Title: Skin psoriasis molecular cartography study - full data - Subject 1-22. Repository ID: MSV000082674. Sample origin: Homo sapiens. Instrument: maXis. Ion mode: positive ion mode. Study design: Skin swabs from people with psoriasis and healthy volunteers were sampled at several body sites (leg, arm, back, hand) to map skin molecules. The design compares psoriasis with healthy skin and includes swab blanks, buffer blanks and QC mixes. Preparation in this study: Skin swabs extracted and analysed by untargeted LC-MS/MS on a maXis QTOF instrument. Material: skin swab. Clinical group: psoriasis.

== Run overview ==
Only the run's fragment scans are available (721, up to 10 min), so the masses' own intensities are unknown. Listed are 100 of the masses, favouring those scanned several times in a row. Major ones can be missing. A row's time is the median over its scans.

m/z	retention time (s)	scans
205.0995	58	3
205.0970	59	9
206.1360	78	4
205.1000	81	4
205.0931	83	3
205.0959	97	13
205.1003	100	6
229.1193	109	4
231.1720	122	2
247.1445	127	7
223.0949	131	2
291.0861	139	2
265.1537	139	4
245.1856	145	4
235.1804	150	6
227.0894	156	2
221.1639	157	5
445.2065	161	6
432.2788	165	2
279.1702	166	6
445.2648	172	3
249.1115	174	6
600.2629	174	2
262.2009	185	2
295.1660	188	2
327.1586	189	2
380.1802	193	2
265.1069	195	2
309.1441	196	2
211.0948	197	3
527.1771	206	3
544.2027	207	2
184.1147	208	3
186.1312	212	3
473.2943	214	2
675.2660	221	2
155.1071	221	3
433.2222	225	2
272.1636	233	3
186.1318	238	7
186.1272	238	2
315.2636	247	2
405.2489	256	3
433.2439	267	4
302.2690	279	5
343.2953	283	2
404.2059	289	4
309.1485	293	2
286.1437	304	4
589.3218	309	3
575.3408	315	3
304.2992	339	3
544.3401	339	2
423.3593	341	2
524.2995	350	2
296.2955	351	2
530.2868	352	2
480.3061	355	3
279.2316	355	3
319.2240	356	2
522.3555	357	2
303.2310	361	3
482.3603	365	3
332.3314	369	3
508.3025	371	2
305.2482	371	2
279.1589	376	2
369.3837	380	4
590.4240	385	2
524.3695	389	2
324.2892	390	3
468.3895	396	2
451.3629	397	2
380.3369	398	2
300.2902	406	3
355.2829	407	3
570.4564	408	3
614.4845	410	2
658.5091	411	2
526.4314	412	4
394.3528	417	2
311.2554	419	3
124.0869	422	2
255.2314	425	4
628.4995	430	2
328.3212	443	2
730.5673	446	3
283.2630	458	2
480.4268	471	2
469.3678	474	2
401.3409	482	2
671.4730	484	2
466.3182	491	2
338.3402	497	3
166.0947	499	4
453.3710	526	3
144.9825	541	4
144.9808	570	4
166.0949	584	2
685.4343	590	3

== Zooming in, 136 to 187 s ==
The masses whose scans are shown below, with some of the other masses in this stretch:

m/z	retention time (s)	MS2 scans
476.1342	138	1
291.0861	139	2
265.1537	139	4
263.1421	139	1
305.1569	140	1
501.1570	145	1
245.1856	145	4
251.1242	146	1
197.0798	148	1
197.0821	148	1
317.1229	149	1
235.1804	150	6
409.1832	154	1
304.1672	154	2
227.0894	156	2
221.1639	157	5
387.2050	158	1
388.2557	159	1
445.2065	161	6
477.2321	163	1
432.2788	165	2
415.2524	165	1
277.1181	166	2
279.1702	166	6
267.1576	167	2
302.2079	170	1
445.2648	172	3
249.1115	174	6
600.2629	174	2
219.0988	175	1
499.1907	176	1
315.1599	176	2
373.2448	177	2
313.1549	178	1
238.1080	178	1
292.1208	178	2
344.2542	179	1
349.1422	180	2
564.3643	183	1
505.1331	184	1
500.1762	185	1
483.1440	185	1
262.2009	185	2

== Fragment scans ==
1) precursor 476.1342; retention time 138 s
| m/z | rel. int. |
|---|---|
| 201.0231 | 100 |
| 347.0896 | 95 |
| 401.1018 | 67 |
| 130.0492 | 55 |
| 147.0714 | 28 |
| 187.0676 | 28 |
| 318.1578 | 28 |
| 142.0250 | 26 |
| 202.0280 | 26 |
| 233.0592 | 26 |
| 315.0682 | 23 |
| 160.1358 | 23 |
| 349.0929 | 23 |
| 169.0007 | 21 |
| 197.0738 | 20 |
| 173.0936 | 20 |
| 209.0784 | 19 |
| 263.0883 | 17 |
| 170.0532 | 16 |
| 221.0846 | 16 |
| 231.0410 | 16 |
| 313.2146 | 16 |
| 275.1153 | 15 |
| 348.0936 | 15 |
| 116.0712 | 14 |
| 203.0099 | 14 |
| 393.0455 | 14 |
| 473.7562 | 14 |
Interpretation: Mass differences fit C2H5NO2 to 401.1018, C5H7NO3 to 347.0896. By mass alone: 116.0712 C5H10NO2+.

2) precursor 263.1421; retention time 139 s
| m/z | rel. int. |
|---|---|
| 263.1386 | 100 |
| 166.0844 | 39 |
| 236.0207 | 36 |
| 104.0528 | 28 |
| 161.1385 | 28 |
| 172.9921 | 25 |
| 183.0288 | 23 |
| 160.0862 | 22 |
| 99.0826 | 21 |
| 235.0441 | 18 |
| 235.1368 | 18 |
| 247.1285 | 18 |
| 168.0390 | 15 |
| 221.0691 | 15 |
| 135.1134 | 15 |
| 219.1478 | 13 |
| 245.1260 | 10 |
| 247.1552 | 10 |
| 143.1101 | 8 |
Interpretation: Not annotated.

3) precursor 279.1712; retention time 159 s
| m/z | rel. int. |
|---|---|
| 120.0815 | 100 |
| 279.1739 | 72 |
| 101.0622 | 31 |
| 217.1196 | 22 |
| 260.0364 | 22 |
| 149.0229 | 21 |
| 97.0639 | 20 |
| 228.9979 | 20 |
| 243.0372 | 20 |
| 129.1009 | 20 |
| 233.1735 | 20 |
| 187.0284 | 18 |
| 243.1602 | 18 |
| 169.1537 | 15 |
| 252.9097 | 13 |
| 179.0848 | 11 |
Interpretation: Tentative composition C15H23N2O3+. A better scan would help confirm this.

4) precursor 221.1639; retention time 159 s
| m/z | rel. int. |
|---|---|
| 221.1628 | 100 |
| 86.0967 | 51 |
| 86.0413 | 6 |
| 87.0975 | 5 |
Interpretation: [M+H]+ of C13H20N2O; a weak lead is prilocaine, CCCNC(C)C(=O)Nc1ccccc1C or something close to it.
Chance of each structure for C13H20N2O [M+H]+:
  prilocaine, CCCNC(C)C(=O)Nc1ccccc1C: 38%
  not listed: 62%
Peak formulas, by exact mass:
  221.1628 precursor
  86.0967 C5H12N+

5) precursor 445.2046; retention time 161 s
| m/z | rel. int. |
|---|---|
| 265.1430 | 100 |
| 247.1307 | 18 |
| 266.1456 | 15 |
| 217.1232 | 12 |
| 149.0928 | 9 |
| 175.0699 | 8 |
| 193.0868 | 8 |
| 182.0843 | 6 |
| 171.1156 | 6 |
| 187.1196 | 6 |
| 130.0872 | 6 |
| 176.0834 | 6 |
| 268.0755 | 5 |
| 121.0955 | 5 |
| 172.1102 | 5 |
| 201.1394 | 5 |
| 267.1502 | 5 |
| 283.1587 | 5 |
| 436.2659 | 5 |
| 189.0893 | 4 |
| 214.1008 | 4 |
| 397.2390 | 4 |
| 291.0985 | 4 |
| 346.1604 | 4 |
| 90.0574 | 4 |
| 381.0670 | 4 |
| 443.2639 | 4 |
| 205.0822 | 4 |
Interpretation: Ion C21H33O10+, likely [M+H]+ of C21H32O10; structure open.
Chance of each structure for C21H32O10 [M+H]+:
  dihydrophaseic acid 4-O-glucoside, CC(C=CC1(O)C2(C)COC1(C)CC(OC1OC(CO)C(O)C(O)C1O)C2)=CC(=O)O: 34%
  not listed: 66%
Peak formulas, by exact mass:
  265.1430 C15H21O4+
  247.1307 C15H19O3+
  217.1232 C14H17O2+
  193.0868 C11H13O3+
  171.1156 C13H15+

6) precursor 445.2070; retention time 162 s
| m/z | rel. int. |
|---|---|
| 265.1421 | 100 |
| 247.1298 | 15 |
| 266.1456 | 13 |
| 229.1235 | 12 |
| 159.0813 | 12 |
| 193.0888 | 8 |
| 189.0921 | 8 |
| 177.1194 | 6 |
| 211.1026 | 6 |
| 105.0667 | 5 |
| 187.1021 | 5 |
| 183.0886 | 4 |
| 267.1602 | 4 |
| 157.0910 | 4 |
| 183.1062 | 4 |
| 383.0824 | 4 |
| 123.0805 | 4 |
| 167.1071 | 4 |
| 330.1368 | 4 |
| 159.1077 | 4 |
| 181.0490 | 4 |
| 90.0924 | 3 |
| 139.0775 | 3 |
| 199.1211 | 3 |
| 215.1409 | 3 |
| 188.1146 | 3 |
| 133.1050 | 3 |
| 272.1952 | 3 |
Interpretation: [M+H]+ of C21H32O10; a weak lead is dihydrophaseic acid 4-O-glucoside, CC(C=CC1(O)C2(C)COC1(C)CC(OC1OC(CO)C(O)C(O)C1O)C2)=CC(=O)O or something close to it.
Chance of each structure for C21H32O10 [M+H]+:
  dihydrophaseic acid 4-O-glucoside, CC(C=CC1(O)C2(C)COC1(C)CC(OC1OC(CO)C(O)C(O)C1O)C2)=CC(=O)O: 45%
  not listed: 55%
Peak formulas, by exact mass:
  267.1602 C15H23O4+
  265.1421 C15H21O4+
  229.1235 C15H17O2+
  189.0921 C12H13O2+
  159.0813 C11H11O+

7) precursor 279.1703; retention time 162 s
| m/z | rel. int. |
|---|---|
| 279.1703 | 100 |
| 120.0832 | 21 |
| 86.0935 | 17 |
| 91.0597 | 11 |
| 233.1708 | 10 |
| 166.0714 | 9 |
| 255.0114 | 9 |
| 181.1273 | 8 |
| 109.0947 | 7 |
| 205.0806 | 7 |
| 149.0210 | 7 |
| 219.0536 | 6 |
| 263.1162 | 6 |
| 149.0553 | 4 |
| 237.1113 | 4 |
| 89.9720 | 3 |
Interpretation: Tentative composition C15H23N2O3+.

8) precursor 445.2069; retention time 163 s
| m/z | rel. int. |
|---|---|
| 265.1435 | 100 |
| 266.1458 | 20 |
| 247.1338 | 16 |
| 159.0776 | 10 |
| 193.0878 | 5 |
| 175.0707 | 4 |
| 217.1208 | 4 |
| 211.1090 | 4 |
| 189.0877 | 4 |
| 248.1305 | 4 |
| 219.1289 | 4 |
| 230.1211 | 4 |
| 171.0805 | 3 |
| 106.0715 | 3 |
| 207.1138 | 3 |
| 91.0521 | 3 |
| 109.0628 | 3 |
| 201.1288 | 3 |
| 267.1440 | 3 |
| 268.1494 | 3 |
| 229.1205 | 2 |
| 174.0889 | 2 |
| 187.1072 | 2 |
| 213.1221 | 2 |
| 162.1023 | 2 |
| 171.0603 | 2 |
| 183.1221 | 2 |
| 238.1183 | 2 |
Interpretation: Ion C21H33O10+, likely [M+H]+ of C21H32O10; structure open. A better scan would help confirm this.
Chance of each structure for C21H32O10 [M+H]+:
  dihydrophaseic acid 4-O-glucoside, CC(C=CC1(O)C2(C)COC1(C)CC(OC1OC(CO)C(O)C(O)C1O)C2)=CC(=O)O: 24%
  not listed: 76%
Peak formulas, by exact mass:
  265.1435 C15H21O4+
  247.1338 C15H19O3+
  217.1208 C14H17O2+

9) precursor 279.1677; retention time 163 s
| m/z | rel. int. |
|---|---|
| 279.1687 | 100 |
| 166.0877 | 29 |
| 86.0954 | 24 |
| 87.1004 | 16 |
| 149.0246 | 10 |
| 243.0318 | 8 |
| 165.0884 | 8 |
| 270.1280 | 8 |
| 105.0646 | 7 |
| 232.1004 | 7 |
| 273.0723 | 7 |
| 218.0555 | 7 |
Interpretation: The ion is C15H23N2O3+. A better scan would help confirm this.

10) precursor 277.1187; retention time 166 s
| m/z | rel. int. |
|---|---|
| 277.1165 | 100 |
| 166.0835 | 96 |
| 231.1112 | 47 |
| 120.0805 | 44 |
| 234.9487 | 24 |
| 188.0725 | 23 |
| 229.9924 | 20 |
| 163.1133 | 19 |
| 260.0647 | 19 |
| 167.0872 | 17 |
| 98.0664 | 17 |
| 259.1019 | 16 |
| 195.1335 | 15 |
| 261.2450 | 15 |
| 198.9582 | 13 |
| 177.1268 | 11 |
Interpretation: Tentative composition C14H17N2O4+. Much of the strong signal is not assigned to this ion.

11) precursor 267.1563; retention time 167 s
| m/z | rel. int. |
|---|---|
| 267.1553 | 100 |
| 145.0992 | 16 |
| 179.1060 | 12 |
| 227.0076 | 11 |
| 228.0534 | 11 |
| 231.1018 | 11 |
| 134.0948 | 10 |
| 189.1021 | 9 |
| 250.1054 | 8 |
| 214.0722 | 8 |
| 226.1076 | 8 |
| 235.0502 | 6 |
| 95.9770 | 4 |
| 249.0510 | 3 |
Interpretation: Tentative composition C13H24NaO4+. A better scan would help confirm this.

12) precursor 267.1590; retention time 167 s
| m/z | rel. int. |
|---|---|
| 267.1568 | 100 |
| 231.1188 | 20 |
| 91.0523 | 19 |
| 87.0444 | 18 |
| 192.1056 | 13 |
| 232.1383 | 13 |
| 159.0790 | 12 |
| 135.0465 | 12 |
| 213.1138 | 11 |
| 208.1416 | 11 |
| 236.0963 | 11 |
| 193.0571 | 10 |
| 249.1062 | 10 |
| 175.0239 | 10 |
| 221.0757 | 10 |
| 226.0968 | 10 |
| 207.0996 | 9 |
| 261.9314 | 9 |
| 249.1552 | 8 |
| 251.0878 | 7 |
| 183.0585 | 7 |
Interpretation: Tentative composition C15H23O4+. A better scan would help confirm this. Much of the strong signal is not assigned to this ion.

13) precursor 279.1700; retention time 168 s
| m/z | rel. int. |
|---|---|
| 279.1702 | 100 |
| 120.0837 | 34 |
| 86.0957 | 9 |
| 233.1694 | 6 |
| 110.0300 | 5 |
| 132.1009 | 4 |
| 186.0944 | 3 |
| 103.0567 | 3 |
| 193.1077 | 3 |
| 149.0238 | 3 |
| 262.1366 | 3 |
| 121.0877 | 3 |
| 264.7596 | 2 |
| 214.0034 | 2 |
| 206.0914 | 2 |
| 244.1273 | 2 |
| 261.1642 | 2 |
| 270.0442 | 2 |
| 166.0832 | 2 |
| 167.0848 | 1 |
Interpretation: The ion is C15H23N2O3+. A better scan would help confirm this.

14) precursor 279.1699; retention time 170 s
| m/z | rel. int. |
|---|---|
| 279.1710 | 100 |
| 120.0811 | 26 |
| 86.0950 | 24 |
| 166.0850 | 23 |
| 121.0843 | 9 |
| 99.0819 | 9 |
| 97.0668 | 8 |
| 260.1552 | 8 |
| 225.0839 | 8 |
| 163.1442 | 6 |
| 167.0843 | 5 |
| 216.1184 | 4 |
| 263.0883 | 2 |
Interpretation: The ion is C15H23N2O3+. A better scan would help confirm this.

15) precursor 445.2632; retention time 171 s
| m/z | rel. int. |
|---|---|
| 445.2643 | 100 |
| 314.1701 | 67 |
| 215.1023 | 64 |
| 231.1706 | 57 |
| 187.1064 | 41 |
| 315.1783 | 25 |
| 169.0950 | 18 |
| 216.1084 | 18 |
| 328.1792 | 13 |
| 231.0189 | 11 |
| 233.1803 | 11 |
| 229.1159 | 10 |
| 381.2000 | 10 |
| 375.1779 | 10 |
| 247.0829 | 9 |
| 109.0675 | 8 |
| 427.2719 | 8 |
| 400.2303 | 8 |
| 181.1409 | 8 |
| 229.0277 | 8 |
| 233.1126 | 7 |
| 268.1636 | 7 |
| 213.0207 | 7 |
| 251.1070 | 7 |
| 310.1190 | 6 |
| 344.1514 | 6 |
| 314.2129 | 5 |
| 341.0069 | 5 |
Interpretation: Tentative composition C20H37N4O7+. A better scan would help confirm this.
Chance of each structure for C20H36N4O7 [M+H]+:
  COC(=O)C(NC(=O)C(NC(=O)C(NC(=O)C(N)CC(=O)O)C(C)C)C(C)C)C(C)C (in silico): 4%
  CC(C)CC(NC(=O)C(NC(=O)C(NC(=O)C(N)CC(=O)O)C(C)C)C(C)C)C(=O)O (in silico): 3%
  CCC(C)C(NC(=O)C(NC(=O)C(NC(=O)C(N)CC(=O)O)C(C)C)C(C)C)C(=O)O (in silico): 3%
  not listed: 90%
Peak formulas, by exact mass:
  445.2643 precursor
  381.2000 C19H29N2O6+
  328.1792 C19H24N2O3+•
  314.1701 C14H24N3O5+
  268.1636 C13H22N3O3+
  247.0829 C10H15O7+
  233.1126 C9H17N2O5+
  231.1706 C11H23N2O3+
  215.1023 C9H15N2O4+
  187.1064 C8H15N2O3+

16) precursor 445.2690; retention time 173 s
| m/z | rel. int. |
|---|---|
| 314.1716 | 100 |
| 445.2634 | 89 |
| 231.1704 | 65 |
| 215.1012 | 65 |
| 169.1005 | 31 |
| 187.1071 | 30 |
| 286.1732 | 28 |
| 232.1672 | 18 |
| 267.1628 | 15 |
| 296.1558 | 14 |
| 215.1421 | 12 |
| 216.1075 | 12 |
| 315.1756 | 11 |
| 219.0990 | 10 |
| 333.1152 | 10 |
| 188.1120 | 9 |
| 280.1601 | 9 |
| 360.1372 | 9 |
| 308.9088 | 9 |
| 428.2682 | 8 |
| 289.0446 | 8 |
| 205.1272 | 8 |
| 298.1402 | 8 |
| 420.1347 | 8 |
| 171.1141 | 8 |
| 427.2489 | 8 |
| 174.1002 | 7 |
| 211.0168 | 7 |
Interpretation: Tentative composition C20H37N4O7+. A better scan would help confirm this.
Chance of each structure for C20H36N4O7 [M+H]+:
  COC(=O)C(NC(=O)C(NC(=O)C(NC(=O)C(N)CC(=O)O)C(C)C)C(C)C)C(C)C (in silico): 4%
  CC(C)CC(NC(=O)C(NC(=O)C(NC(=O)C(N)CC(=O)O)C(C)C)C(C)C)C(=O)O (in silico): 3%
  CCC(C)C(NC(=O)C(NC(=O)C(NC(=O)C(N)CC(=O)O)C(C)C)C(C)C)C(=O)O (in silico): 3%
  not listed: 90%
Peak formulas, by exact mass:
  445.2634 precursor
  314.1716 C14H24N3O5+
  298.1402 C13H20N3O5+
  267.1628 C18H21NO+•
  231.1704 C11H23N2O3+
  219.0990 C8H15N2O5+
  215.1421 C15H19O+
  215.1012 C9H15N2O4+
  187.1071 C8H15N2O3+
  169.1005 C13H13+

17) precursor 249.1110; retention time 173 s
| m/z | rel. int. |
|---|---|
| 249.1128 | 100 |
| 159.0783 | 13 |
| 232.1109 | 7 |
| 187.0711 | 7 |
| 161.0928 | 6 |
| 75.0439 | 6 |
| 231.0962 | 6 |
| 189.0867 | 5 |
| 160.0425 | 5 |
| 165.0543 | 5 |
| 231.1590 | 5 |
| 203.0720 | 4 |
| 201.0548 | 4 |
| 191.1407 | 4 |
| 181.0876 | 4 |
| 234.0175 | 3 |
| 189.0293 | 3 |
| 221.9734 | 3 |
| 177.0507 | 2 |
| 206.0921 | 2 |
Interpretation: Tentative composition C14H17O4+. A better scan would help confirm this.

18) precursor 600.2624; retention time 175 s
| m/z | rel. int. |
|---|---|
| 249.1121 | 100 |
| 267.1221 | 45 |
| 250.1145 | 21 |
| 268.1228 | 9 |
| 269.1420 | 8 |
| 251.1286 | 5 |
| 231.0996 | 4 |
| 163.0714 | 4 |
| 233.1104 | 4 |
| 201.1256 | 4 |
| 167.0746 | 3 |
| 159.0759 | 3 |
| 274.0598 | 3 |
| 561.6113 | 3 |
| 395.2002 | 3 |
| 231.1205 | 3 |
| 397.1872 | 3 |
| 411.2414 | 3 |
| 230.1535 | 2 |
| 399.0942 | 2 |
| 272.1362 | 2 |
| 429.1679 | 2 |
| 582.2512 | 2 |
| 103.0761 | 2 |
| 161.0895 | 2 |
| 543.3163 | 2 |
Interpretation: [M+NH4]+ of C28H38O13; a weak lead is Lyoniresinol 9'-glucoside, COc1cc(C2c3c(cc(OC)c(O)c3OC)CC(CO)C2COC2OC(CO)C(O)C(O)C2O)cc(OC)c1O or something close to it.
Peak formulas, by exact mass:
  267.1221 C14H19O5+
  251.1286 C14H19O4+
  249.1121 C14H17O4+

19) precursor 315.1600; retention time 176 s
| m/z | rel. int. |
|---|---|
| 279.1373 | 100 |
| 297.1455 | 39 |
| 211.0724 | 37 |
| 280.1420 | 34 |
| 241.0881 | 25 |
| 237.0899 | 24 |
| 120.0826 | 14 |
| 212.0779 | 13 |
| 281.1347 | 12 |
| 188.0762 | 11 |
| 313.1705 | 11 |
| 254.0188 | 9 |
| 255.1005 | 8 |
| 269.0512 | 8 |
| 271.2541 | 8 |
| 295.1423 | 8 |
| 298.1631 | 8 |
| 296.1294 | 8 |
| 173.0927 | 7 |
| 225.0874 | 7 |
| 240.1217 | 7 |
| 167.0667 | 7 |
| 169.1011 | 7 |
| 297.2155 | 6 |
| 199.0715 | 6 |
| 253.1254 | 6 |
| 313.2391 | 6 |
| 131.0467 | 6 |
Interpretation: Mass differences fit 2 H2O to 279.1373. By mass alone: 169.1011 C13H13+.

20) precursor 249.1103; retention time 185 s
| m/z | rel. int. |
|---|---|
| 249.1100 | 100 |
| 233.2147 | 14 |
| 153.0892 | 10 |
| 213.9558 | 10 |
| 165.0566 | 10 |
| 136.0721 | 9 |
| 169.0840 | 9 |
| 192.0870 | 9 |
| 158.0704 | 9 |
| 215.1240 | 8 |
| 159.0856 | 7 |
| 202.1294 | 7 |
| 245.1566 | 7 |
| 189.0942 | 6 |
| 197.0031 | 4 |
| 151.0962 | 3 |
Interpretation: Tentative composition C14H17O4+. A better scan would help confirm this.

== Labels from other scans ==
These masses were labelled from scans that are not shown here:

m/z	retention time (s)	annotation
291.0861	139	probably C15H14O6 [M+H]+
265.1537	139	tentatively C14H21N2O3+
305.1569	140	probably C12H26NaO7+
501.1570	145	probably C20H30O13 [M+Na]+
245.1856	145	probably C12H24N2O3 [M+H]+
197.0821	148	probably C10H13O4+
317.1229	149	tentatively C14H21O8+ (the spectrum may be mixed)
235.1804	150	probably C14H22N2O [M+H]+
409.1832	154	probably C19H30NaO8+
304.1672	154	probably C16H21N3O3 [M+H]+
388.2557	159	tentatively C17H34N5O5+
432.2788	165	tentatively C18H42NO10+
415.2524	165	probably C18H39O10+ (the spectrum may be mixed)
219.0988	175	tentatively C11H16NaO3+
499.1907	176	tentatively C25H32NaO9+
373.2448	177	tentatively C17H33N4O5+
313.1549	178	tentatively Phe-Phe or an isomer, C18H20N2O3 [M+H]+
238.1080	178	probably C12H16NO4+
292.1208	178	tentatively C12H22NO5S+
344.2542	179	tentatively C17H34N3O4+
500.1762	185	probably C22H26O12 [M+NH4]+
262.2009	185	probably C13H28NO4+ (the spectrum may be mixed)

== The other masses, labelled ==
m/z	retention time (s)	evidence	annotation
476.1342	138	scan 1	unassigned
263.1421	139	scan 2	unassigned
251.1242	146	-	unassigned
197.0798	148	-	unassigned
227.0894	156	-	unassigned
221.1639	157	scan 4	tentatively prilocaine or an isomer, C13H20N2O [M+H]+
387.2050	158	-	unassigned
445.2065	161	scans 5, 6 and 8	tentatively dihydrophaseic acid 4-O-glucoside or an isomer, C21H32O10 [M+H]+
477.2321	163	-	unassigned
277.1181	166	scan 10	tentatively C14H17N2O4+ (the spectrum may be mixed)
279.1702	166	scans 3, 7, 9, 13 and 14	tentatively C15H23N2O3+
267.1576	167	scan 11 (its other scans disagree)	tentatively C13H24NaO4+
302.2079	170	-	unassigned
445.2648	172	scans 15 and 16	tentatively C20H37N4O7+
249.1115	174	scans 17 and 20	tentatively C14H17O4+
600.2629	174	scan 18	tentatively Lyoniresinol 9'-glucoside or an isomer, C28H38O13 [M+NH4]+
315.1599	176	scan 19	unassigned
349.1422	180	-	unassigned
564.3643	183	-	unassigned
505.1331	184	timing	probably [M+Na]+ of the molecule that gives 500.1762 (C22H26O12)
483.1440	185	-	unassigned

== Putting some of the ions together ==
- At 185 s, 2 masses probably come from one molecule, C22H26O12: 500.1762 [M+NH4]+ and 505.1331 [M+Na]+.